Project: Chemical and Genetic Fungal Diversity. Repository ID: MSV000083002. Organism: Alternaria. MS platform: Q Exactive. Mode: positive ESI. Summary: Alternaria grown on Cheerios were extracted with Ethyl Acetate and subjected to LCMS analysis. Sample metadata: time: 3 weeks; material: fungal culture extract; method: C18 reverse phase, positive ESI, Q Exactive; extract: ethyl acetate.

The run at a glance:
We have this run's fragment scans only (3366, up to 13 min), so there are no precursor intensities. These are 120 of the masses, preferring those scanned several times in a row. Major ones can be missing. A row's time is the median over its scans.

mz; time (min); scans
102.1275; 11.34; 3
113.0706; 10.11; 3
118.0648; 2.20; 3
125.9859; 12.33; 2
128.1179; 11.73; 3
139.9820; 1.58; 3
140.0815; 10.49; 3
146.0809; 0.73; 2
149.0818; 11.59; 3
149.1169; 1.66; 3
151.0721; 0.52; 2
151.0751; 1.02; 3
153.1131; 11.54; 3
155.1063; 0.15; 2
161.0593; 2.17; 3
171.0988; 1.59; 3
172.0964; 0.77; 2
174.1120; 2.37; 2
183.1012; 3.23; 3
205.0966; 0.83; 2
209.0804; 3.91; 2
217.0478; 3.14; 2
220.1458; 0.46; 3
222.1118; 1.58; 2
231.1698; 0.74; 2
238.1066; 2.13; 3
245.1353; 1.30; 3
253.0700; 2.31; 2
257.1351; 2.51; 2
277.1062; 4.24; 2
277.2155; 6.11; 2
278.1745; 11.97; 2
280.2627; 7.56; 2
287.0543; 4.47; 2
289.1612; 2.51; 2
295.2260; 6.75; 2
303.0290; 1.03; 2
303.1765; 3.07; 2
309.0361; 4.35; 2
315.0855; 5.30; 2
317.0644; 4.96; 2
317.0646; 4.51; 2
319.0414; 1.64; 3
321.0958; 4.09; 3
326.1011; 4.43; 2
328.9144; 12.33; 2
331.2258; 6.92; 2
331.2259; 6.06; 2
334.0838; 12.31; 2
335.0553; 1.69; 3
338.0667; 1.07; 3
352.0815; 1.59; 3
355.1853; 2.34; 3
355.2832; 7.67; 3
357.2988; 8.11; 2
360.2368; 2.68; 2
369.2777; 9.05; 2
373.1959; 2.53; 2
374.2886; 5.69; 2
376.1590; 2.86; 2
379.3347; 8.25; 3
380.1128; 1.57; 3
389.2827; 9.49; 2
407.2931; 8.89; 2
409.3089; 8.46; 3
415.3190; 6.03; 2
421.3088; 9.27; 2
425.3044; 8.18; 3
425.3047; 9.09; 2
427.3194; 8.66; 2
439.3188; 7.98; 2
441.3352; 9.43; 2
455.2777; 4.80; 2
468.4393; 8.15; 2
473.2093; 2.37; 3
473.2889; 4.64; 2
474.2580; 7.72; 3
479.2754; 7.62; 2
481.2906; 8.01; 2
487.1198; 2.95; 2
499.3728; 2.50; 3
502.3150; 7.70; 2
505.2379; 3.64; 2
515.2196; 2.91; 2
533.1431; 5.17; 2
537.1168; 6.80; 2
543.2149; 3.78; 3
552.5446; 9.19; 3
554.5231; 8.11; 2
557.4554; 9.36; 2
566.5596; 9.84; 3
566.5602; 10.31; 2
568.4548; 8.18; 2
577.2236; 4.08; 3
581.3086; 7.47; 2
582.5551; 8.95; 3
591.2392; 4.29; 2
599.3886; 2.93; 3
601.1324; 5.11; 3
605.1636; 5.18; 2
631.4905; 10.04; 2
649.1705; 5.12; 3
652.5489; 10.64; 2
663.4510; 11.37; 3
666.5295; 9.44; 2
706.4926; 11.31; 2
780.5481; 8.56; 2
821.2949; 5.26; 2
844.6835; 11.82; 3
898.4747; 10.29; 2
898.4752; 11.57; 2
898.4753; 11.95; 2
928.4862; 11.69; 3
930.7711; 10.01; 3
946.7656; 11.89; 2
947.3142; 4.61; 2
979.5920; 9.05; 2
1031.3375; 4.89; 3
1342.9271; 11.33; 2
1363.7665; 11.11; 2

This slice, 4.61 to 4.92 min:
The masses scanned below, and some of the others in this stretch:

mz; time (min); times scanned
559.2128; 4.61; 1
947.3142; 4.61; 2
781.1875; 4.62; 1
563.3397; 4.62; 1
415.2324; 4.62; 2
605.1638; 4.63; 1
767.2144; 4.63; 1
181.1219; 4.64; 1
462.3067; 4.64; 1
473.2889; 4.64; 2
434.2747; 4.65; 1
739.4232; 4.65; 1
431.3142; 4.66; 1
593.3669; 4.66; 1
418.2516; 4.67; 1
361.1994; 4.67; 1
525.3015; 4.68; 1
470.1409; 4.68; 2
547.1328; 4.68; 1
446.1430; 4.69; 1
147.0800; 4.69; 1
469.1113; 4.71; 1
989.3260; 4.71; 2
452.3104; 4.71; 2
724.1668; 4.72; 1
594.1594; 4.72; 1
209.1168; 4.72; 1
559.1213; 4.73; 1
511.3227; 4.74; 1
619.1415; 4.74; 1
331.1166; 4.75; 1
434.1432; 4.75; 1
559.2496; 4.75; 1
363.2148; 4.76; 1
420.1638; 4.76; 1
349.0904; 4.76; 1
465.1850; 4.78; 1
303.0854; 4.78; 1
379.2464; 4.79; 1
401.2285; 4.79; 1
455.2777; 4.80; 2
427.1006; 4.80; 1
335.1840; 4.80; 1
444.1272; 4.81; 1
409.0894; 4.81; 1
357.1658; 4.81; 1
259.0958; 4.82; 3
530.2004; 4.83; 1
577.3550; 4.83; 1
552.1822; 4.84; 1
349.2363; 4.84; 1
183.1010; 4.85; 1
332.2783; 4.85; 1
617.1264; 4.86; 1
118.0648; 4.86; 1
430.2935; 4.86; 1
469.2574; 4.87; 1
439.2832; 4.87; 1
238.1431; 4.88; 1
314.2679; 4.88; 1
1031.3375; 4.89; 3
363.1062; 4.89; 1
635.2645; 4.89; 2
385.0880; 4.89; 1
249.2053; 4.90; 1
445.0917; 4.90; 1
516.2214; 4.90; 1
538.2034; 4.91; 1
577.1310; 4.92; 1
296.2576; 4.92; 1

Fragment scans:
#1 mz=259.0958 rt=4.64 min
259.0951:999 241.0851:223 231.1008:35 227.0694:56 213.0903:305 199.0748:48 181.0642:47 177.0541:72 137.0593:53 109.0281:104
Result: Ion formula C15H15O4+; adduct and structure open. Confidence 1.00.
Peak assignments:
- 259.0951 C15H15O4+ precursor
- 241.0851 C15H13O3+ (H2O lost)
- 231.1008 C14H15O3+ (CO lost)
- 227.0694 C14H11O3+ (CH4O lost)
- 213.0903 C14H13O2+ (CH2O2 lost)
- 199.0748 C13H11O2+ (C2H4O2 lost)
- 181.0642 C13H9O+ (C2H6O3 lost)
- 177.0541 C10H9O3+ (C5H6O lost)
- 137.0593 C8H9O2+ (C7H6O2 lost)
- 109.0281 C6H5O2+ (C9H10O2 lost)

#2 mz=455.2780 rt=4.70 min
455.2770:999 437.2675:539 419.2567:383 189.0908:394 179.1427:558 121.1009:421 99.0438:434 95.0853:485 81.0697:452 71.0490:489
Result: Ion formula C28H39O5+; adduct and structure open. Confidence 0.97.
Peak assignments:
- 455.2770 C28H39O5+ precursor
- 437.2675 C28H37O4+ (H2O lost)
- 419.2567 C28H35O3+ (2 H2O lost)
- 189.0908 C12H13O2+
- 179.1427 C12H19O+
- 121.1009 C9H13+
- 99.0438 C5H7O2+
- 95.0853 C7H11+
- 81.0697 C6H9+
- 71.0490 C4H7O+

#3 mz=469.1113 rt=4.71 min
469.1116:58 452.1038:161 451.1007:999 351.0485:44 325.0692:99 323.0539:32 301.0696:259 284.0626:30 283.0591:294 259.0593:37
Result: Ion formula C24H21O10+; adduct and structure open. Confidence 0.99.
Peak assignments:
- 469.1116 C24H21O10+ precursor
- 451.1007 C24H19O9+ (H2O lost)
- 351.0485 C19H11O7+ (C5H10O3 lost)
- 325.0692 C18H13O6+ (C6H8O4 lost)
- 301.0696 C16H13O6+ (C8H8O4 lost)
- 283.0591 C16H11O5+ (C8H10O5 lost)

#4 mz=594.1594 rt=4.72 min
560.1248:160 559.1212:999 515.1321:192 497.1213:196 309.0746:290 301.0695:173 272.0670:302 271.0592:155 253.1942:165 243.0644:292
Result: Ion C30H28NO12+, likely [M+NH4]+ of C30H24O12; structure open. Confidence 0.96.
Structure candidates for C30H24O12 [M+NH4]+, most likely first:
- COc1cc(O)c2c(c1)C1=C(c3c(O)c(O)cc(C)c3-c3cc(OC)cc(O)c3C(=O)O)C(=O)C(O)=CC1(C)OC2=O (0.20)
- COc1cc(O)c2c(c1)C1=CC(=O)C3(O)Oc4c(O)cc(C)c(-c5cc(OC)cc(O)c5C(=O)O)c4C3C1(C)OC2=O (in silico) (0.03)
- none of these (0.77)
Peak assignments:
- 559.1212 C30H23O11+ (H2O + NH3 lost)
- 515.1321 C29H23O9+ (CH5NO3 lost)
- 497.1213 C29H21O8+
- 309.0746 C18H13O5+
- 301.0695 C16H13O6+
- 272.0670 C15H12O5+•
- 271.0592 C15H11O5+
- 243.0644 C14H11O4+

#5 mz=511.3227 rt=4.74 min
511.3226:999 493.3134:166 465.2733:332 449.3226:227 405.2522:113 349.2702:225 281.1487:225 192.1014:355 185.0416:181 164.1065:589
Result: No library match. Formula: undetermined. Losses from the precursor: H2O to 493.3134, C6H10O5 to 349.2702. Fragments with one fitting formula: 164.1065 C10H14NO+.

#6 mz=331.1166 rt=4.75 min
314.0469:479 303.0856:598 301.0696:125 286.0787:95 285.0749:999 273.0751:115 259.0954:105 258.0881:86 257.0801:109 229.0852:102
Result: Ion C18H19O6+, likely [M+H]+ of C18H18O6; structure open. Confidence 0.97.
Peak assignments:
- 303.0856 C16H15O6+ (C2H4 lost)
- 301.0696 C16H13O6+ (C2H6 lost)
- 285.0749 C16H13O5+ (C2H6O lost)
- 273.0751 C15H13O5+ (C3H6O lost)
- 259.0954 C15H15O4+ (C3H4O2 lost)
- 257.0801 C15H13O4+ (C3H6O2 lost)
- 229.0852 C14H13O3+ (C4H6O3 lost)

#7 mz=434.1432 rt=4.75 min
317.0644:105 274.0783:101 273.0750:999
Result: Best ion formula, uncertain: C21H24NO9+. Confidence 0.78.
Peak assignments:
- 317.0644 C16H13O7+ (C5H11NO2 lost)
- 273.0750 C15H13O5+ (C6H11NO4 lost)

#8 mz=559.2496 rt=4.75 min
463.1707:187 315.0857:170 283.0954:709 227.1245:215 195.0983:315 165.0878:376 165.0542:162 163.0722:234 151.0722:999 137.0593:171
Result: Best ion formula, uncertain: C28H40NaO10+. Confidence 0.57.
Peak assignments:
- 315.0857 C17H15O6+
- 283.0954 C17H15O4+
- 227.1245 C10H20NaO4+
- 195.0983 C9H16NaO3+
- 165.0878 C8H14NaO2+
- 165.0542 C9H9O3+
- 163.0722 C8H12NaO2+
- 151.0722 C7H12NaO2+
- 137.0593 C8H9O2+

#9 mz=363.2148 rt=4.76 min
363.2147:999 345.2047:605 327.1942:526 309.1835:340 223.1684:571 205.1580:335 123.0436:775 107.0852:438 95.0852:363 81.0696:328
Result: Ion formula C21H31O5+; adduct and structure open. Confidence 1.00.
Peak assignments:
- 363.2147 C21H31O5+ precursor
- 345.2047 C21H29O4+ (H2O lost)
- 327.1942 C21H27O3+ (2 H2O lost)
- 309.1835 C21H25O2+ (3 H2O lost)
- 223.1684 C14H23O2+ (C7H8O3 lost)
- 205.1580 C14H21O+ (C7H10O4 lost)
- 123.0436 C7H7O2+
- 107.0852 C8H11+
- 95.0852 C7H11+
- 81.0696 C6H9+

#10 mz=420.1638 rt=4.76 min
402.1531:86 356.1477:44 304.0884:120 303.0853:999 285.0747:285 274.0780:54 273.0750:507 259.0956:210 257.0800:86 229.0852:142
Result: Ion formula C21H26NO8+; adduct and structure open. Confidence 1.00. Class: Benzene and substituted derivatives.
Peak assignments:
- 402.1531 C21H24NO7+ (H2O lost)
- 356.1477 C20H22NO5+ (CH2O2 + H2O lost)
- 303.0853 C16H15O6+ (C5H11NO2 lost)
- 285.0747 C16H13O5+ (C5H13NO3 lost)
- 273.0750 C15H13O5+ (C6H13NO3 lost)
- 259.0956 C15H15O4+ (C6H11NO4 lost)
- 257.0800 C15H13O4+ (C6H13NO4 lost)
- 229.0852 C14H13O3+ (C7H13NO5 lost)

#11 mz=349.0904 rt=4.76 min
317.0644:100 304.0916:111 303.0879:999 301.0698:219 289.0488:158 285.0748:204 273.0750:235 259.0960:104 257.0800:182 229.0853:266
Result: Ion C17H17O8+, likely [M+H]+ of C17H16O8; structure open.

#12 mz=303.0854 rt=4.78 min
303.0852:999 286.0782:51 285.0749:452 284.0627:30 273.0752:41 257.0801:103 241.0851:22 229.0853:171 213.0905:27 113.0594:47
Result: Ion formula C16H15O6+; adduct and structure open. Confidence 1.00.
Peak assignments:
- 303.0852 C16H15O6+ precursor
- 285.0749 C16H13O5+ (H2O lost)
- 273.0752 C15H13O5+ (CH2O lost)
- 257.0801 C15H13O4+ (CH2O2 lost)
- 241.0851 C15H13O3+ (CH2O3 lost)
- 229.0853 C14H13O3+ (C2H2O3 lost)
- 213.0905 C14H13O2+ (C2H2O4 lost)
- 113.0594 C6H9O2+ (C10H6O4 lost)

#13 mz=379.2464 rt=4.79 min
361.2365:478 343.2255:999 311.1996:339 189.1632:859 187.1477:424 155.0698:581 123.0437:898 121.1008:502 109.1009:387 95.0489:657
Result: Ion formula C22H35O5+; adduct and structure open. Confidence 1.00.
Peak assignments:
- 361.2365 C22H33O4+ (H2O lost)
- 343.2255 C22H31O3+ (2 H2O lost)
- 311.1996 C21H27O2+
- 189.1632 C14H21+ (C8H14O5 lost)
- 187.1477 C14H19+ (C8H16O5 lost)
- 155.0698 C8H11O3+
- 123.0437 C7H7O2+
- 121.1008 C9H13+
- 109.1009 C8H13+
- 95.0489 C6H7O+

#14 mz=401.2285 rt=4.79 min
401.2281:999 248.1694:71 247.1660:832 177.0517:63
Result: Ion C22H34NaO5+, likely [M+Na]+ of C22H34O5; structure open. Confidence 1.00. Class: Prenol lipids.
Structure candidates for C22H34O5 [M+Na]+, most likely first:
- Tricycloalternarene 7b, COC1CCC2=C(CC3C(C(C)CCC(O)C(C)(C)O)=CCC3(C)O2)C1=O (0.09)
- Tricycloalternarene 7a, COC1CCC(=O)C2=C1OC1(C)CC=C(C(C)CCC(O)C(C)(C)O)C1C2 (0.07)
- none of these (0.84)
Peak assignments:
- 401.2281 C22H34NaO5+ precursor
- 247.1660 C14H24NaO2+ (C8H10O3 lost)
- 177.0517 C8H10NaO3+

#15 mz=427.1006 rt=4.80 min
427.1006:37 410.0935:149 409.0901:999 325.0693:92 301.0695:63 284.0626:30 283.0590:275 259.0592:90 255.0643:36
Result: Ion C22H19O9+, likely [M+H]+ of C22H18O9; structure open. Confidence 0.95.
Peak assignments:
- 427.1006 C22H19O9+ precursor
- 409.0901 C22H17O8+ (H2O lost)
- 325.0693 C18H13O6+ (C4H6O3 lost)
- 301.0695 C16H13O6+ (C6H6O3 lost)
- 283.0590 C16H11O5+ (C6H8O4 lost)
- 259.0592 C14H11O5+ (C8H8O4 lost)

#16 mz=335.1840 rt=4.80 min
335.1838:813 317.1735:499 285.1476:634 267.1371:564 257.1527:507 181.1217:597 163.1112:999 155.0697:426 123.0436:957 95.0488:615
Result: Ion formula C19H27O5+; adduct and structure open. Confidence 1.00.
Peak assignments:
- 335.1838 C19H27O5+ precursor
- 317.1735 C19H25O4+ (H2O lost)
- 285.1476 C18H21O3+
- 267.1371 C18H19O2+
- 257.1527 C17H21O2+ (C2H6O3 lost)
- 181.1217 C11H17O2+ (C8H10O3 lost)
- 163.1112 C11H15O+ (C8H12O4 lost)
- 155.0697 C8H11O3+ (C11H16O2 lost)
- 123.0436 C7H7O2+
- 95.0488 C6H7O+

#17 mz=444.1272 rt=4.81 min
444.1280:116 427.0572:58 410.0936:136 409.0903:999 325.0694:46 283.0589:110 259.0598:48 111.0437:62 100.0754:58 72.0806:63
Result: Elutes with scan 15, and together they fit one molecule, C22H18O9, as [M+H]+ there and [M+NH4]+ here. So this ion is probably C22H22NO9+.
Peak assignments:
- 444.1280 C22H22NO9+ precursor
- 409.0903 C22H17O8+ (H2O + NH3 lost)
- 325.0694 C18H13O6+ (C4H9NO3 lost)
- 283.0589 C16H11O5+ (C6H11NO4 lost)
- 259.0598 C14H11O5+ (C8H11NO4 lost)
- 111.0437 C6H7O2+

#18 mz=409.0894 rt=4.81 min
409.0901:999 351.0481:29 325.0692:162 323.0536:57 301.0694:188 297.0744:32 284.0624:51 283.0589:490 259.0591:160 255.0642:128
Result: Elutes with scan 15, and the two masses fit one molecule, C22H18O9, as [M+H]+ there and [M+H-H2O]+ here. The ion is then C22H17O8+.
Peak assignments:
- 409.0901 C22H17O8+ precursor
- 351.0481 C19H11O7+ (C3H6O lost)
- 325.0692 C18H13O6+ (C4H4O2 lost)
- 323.0536 C18H11O6+ (C4H6O2 lost)
- 301.0694 C16H13O6+ (C6H4O2 lost)
- 297.0744 C17H13O5+ (C5H4O3 lost)
- 283.0589 C16H11O5+ (C6H6O3 lost)
- 259.0591 C14H11O5+ (C8H6O3 lost)
- 255.0642 C15H11O4+ (C7H6O4 lost)

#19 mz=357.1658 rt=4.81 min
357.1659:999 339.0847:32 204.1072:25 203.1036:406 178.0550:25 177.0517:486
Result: Ion C19H26NaO5+, likely [M+Na]+ of C19H26O5; structure open. Confidence 0.92.
Peak assignments:
- 357.1659 C19H26NaO5+ precursor
- 203.1036 C11H16NaO2+ (C8H10O3 lost)
- 177.0517 C8H10NaO3+ (C11H16O2 lost)

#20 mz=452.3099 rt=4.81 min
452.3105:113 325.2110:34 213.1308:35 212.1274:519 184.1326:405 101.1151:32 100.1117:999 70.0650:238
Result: Ion C24H42N3O5+, likely [M+H]+ of C24H41N3O5; structure open. Confidence 0.81.
Peak assignments:
- 452.3105 C24H42N3O5+ precursor
- 212.1274 C11H18NO3+
- 184.1326 C10H18NO2+
- 100.1117 C6H14N+
- 70.0650 C4H8N+

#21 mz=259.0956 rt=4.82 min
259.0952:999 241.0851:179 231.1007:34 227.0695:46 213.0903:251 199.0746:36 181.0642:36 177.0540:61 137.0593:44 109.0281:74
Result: Ion formula C15H15O4+; adduct and structure open. Confidence 1.00.
Peak assignments:
- 259.0952 C15H15O4+ precursor
- 241.0851 C15H13O3+ (H2O lost)
- 231.1007 C14H15O3+ (CO lost)
- 227.0695 C14H11O3+ (CH4O lost)
- 213.0903 C14H13O2+ (CH2O2 lost)
- 199.0746 C13H11O2+ (C2H4O2 lost)
- 181.0642 C13H9O+ (C2H6O3 lost)
- 177.0540 C10H9O3+ (C5H6O lost)
- 137.0593 C8H9O2+ (C7H6O2 lost)
- 109.0281 C6H5O2+ (C9H10O2 lost)

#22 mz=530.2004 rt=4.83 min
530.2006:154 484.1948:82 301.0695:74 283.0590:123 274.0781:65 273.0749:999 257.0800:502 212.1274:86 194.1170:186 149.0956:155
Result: Ion formula C27H32NO10+; adduct and structure open. Confidence 0.94.
Peak assignments:
- 530.2006 C27H32NO10+ precursor
- 484.1948 C26H30NO8+ (CH2O2 lost)
- 301.0695 C16H13O6+
- 283.0590 C16H11O5+
- 273.0749 C15H13O5+
- 257.0800 C15H13O4+
- 212.1274 C11H18NO3+
- 194.1170 C11H16NO2+
- 149.0956 C10H13O+

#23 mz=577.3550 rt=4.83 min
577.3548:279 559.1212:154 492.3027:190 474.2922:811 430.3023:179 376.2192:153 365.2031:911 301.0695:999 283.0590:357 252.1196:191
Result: Ion C28H50N4NaO7+, likely [M+Na]+ of C28H50N4O7; structure open. Confidence 0.90.
Peak assignments:
- 577.3548 C28H50N4NaO7+ precursor
- 492.3027 C24H43N3NaO6+ (C4H7NO lost)
- 474.2922 C24H41N3NaO5+ (C4H9NO2 lost)
- 430.3023 C23H41N3NaO3+ (C5H9NO4 lost)
- 376.2192 C18H31N3NaO4+
- 252.1196 C11H19NNaO4+

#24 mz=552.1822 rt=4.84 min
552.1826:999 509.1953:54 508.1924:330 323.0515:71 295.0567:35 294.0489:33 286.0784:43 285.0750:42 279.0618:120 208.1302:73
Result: Ion C27H31NNaO10+, likely [M+Na]+ of C27H31NO10; structure open. Confidence 0.78.
Peak assignments:
- 552.1826 C27H31NNaO10+ precursor
- 508.1924 C26H31NNaO8+ (CO2 lost)
- 323.0515 C16H12NaO6+
- 295.0567 C15H12NaO5+
- 294.0489 C15H11NaO5+•
- 285.0750 C16H13O5+
- 279.0618 C15H12NaO4+
- 208.1302 C10H19NNaO2+

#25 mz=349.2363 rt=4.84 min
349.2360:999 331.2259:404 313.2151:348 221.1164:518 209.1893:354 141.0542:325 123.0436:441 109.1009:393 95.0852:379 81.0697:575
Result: Ion formula C21H33O4+; adduct and structure open. Confidence 1.00. Class: Prenol lipids.
Peak assignments:
- 349.2360 C21H33O4+ precursor
- 331.2259 C21H31O3+ (H2O lost)
- 313.2151 C21H29O2+ (2 H2O lost)
- 221.1164 C13H17O3+ (C8H16O lost)
- 209.1893 C14H25O+ (C7H8O3 lost)
- 141.0542 C7H9O3+
- 123.0436 C7H7O2+
- 109.1009 C8H13+
- 95.0852 C7H11+
- 81.0697 C6H9+

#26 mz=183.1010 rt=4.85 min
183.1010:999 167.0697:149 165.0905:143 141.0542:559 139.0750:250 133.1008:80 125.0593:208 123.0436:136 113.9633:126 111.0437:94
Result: Ion formula C10H15O3+; adduct and structure open. Confidence 1.00.
Peak assignments:
- 183.1010 C10H15O3+ precursor
- 167.0697 C9H11O3+ (CH4 lost)
- 165.0905 C10H13O2+ (H2O lost)
- 141.0542 C7H9O3+ (C3H6 lost)
- 139.0750 C8H11O2+ (C2H4O lost)
- 125.0593 C7H9O2+ (C3H6O lost)
- 123.0436 C7H7O2+ (C3H8O lost)
- 111.0437 C6H7O2+ (C4H8O lost)

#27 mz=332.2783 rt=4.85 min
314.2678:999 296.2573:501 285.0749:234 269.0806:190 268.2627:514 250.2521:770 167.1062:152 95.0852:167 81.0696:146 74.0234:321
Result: Ion C18H38NO4+, likely [M+H]+ of C18H37NO4; structure open. Confidence 0.98.
Structure candidates for C18H37NO4 [M+H]+, most likely first:
- Simplifungin, CCCCCCC(O)CCCCCCCCC(O)C(N)C(=O)O (0.10)
- CCCCCCCCCCCCCC(O)CC(O)C(N)C(=O)O (in silico) (0.03)
- none of these (0.87)
Peak assignments:
- 314.2678 C18H36NO3+ (H2O lost)
- 296.2573 C18H34NO2+ (2 H2O lost)
- 268.2627 C17H34NO+ (CH2O2 + H2O lost)
- 250.2521 C17H32N+
- 167.1062 C10H15O2+
- 95.0852 C7H11+
- 81.0696 C6H9+
- 74.0234 C2H4NO2+

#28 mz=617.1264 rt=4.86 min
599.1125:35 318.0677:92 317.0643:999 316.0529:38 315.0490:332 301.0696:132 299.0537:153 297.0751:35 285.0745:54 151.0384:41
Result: Best ion formula, uncertain: C30H26NaO13+. Another ion of the same compound would help confirm this. Confidence 0.50.
Peak assignments:
- 317.0643 C16H13O7+
- 315.0490 C16H11O7+
- 301.0696 C16H13O6+
- 299.0537 C16H11O6+
- 285.0745 C16H13O5+
- 151.0384 C8H7O3+

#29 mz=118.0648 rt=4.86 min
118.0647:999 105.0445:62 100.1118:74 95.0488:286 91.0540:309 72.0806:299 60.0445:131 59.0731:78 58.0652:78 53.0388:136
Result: Best ion formula, uncertain: C8H8N+.

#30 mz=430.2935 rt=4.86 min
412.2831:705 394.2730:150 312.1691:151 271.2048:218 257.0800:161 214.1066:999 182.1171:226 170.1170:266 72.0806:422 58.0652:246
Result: Ion formula C26H40NO4+; adduct and structure open. Confidence 1.00.
Peak assignments:
- 412.2831 C26H38NO3+ (H2O lost)
- 394.2730 C26H36NO2+ (2 H2O lost)
- 271.2048 C19H27O+ (C7H13NO3 lost)
- 214.1066 C10H16NO4+
- 182.1171 C10H16NO2+
- 170.1170 C9H16NO2+
- 72.0806 C4H10N+
- 58.0652 C3H8N+

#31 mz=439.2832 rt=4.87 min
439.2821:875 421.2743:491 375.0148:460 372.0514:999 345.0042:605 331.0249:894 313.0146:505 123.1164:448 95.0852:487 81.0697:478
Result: Best ion formula, uncertain: C28H39O4+. Confidence 0.59.
Peak assignments:
- 439.2821 C28H39O4+ precursor
- 123.1164 C9H15+
- 95.0852 C7H11+
- 81.0697 C6H9+

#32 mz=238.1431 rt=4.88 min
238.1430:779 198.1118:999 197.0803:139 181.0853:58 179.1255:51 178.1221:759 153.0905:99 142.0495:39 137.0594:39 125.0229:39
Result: Ion formula C13H20NO3+; adduct and structure open. Confidence 1.00.
Peak assignments:
- 238.1430 C13H20NO3+ precursor
- 198.1118 C10H16NO3+ (C3H4 lost)
- 181.0853 C10H13O3+ (C3H7N lost)
- 178.1221 C11H16NO+ (C2H4O2 lost)
- 153.0905 C9H13O2+ (C4H7NO lost)

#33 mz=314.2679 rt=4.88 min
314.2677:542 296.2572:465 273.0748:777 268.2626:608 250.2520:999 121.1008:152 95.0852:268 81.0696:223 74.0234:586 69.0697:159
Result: Elutes with scan 27, and the two masses fit one molecule, C18H37NO4, as [M+H]+ there and [M+H-H2O]+ here. The ion is then C18H36NO3+.
Peak assignments:
- 314.2677 C18H36NO3+ precursor
- 296.2572 C18H34NO2+ (H2O lost)
- 268.2626 C17H34NO+ (CH2O2 lost)
- 250.2520 C17H32N+ (CH2O2 + H2O lost)
- 121.1008 C9H13+
- 95.0852 C7H11+
- 81.0696 C6H9+
- 74.0234 C2H4NO2+
- 69.0697 C5H9+

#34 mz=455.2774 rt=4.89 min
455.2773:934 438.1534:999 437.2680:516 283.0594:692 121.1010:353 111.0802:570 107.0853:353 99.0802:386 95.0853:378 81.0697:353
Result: Ion formula C28H39O5+; adduct and structure open. Confidence 0.96.
Peak assignments:
- 455.2773 C28H39O5+ precursor
- 437.2680 C28H37O4+ (H2O lost)
- 121.1010 C9H13+
- 111.0802 C7H11O+
- 107.0853 C8H11+
- 99.0802 C6H11O+
- 95.0853 C7H11+
- 81.0697 C6H9+

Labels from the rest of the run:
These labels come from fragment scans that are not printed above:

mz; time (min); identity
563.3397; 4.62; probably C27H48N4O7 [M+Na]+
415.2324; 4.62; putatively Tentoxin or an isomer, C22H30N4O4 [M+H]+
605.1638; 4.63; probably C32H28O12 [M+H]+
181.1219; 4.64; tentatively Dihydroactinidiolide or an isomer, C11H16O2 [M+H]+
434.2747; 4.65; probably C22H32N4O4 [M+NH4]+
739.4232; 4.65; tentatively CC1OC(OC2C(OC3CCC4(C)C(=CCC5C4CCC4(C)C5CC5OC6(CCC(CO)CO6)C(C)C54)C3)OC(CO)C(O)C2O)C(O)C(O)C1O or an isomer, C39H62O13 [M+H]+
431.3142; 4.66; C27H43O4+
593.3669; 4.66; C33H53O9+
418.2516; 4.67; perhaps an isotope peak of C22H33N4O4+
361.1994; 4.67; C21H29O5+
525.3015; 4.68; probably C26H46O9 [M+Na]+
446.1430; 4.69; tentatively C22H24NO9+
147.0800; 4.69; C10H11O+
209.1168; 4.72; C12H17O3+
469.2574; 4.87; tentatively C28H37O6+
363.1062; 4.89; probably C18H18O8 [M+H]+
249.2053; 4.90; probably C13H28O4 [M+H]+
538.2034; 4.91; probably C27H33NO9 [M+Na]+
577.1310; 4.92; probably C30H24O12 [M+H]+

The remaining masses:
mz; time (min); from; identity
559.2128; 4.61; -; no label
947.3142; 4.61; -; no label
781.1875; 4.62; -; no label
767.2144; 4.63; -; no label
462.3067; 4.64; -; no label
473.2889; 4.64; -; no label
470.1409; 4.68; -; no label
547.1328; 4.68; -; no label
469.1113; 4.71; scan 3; C24H21O10+
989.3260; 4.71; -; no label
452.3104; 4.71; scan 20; probably C24H41N3O5 [M+H]+
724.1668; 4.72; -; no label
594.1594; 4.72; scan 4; probably C30H24O12 [M+NH4]+
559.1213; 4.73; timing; probably [M+H-H2O]+ of the molecule that gives 594.1594 (C30H24O12)
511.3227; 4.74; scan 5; no label
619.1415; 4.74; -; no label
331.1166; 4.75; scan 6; probably C18H18O6 [M+H]+
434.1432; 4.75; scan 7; tentatively C21H24NO9+
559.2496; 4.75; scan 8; tentatively C28H40NaO10+
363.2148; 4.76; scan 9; C21H31O5+
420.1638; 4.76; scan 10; C21H26NO8+
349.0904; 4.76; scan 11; probably C17H16O8 [M+H]+
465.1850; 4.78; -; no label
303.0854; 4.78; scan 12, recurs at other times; C16H15O6+ (perhaps background, or a peak's tail)
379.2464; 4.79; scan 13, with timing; probably [M+H]+ of the molecule that gives 401.2285 (C22H34O5)
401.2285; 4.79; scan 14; probably C22H34O5 [M+Na]+
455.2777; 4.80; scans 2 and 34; C28H39O5+
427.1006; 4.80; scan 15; probably C22H18O9 [M+H]+
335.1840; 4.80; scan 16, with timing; probably [M+H]+ of the molecule that gives 357.1658 (C19H26O5)
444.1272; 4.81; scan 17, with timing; probably [M+NH4]+ of the molecule that gives 427.1006 (C22H18O9)
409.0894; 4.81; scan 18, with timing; probably [M+H-H2O]+ of the molecule that gives 427.1006 (C22H18O9)
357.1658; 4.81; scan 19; probably C19H26O5 [M+Na]+
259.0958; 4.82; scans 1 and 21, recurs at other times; C15H15O4+ (perhaps background, or a peak's tail)
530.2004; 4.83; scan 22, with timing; probably [M+H]+ of the molecule that gives 552.1822 (C27H31NO10)
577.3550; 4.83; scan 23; probably C28H50N4O7 [M+Na]+
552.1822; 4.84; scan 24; probably C27H31NO10 [M+Na]+
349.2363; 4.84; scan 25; C21H33O4+
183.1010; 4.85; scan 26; C10H15O3+
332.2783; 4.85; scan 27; probably C18H37NO4 [M+H]+
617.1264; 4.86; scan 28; tentatively C30H26NaO13+
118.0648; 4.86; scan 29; tentatively C8H8N+
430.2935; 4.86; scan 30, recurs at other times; C26H40NO4+ (perhaps background, or a peak's tail)
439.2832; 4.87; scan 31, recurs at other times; tentatively C28H39O4+ (perhaps background, or a peak's tail)
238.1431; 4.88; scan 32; C13H20NO3+
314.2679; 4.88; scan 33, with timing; probably [M+H-H2O]+ of the molecule that gives 332.2783 (C18H37NO4)
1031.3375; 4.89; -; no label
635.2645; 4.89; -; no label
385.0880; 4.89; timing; probably [M+Na]+ of the molecule that gives 363.1062 (C18H18O8)
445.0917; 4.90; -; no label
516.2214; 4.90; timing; probably [M+H]+ of the molecule that gives 538.2034 (C27H33NO9)
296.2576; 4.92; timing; probably [M+H-2H2O]+ of the molecule that gives 332.2783 (C18H37NO4)

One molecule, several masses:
- At 4.72 min, 2 masses probably come from one molecule, C30H24O12: 594.1594 [M+NH4]+ and 559.1213 [M+H-H2O]+.
- At 4.79 min, 2 masses probably come from one molecule, C22H34O5: 401.2285 [M+Na]+ and 379.2464 [M+H]+.
- At 4.80 min, 3 masses probably come from one molecule, C22H18O9: 427.1006 [M+H]+, 444.1272 [M+NH4]+ and 409.0894 [M+H-H2O]+.
- At 4.81 min, 2 masses probably come from one molecule, C19H26O5: 357.1658 [M+Na]+ and 335.1840 [M+H]+.
- At 4.84 min, 2 masses probably come from one molecule, C27H31NO10: 552.1822 [M+Na]+ and 530.2004 [M+H]+.
- At 4.85 min, 3 masses probably come from one molecule, C18H37NO4: 332.2783 [M+H]+, 314.2679 [M+H-H2O]+ and 296.2576 [M+H-2H2O]+.
- At 4.89 min, 2 masses probably come from one molecule, C18H18O8: 363.1062 [M+H]+ and 385.0880 [M+Na]+.
- At 4.91 min, 2 masses probably come from one molecule, C27H33NO9: 538.2034 [M+Na]+ and 516.2214 [M+H]+.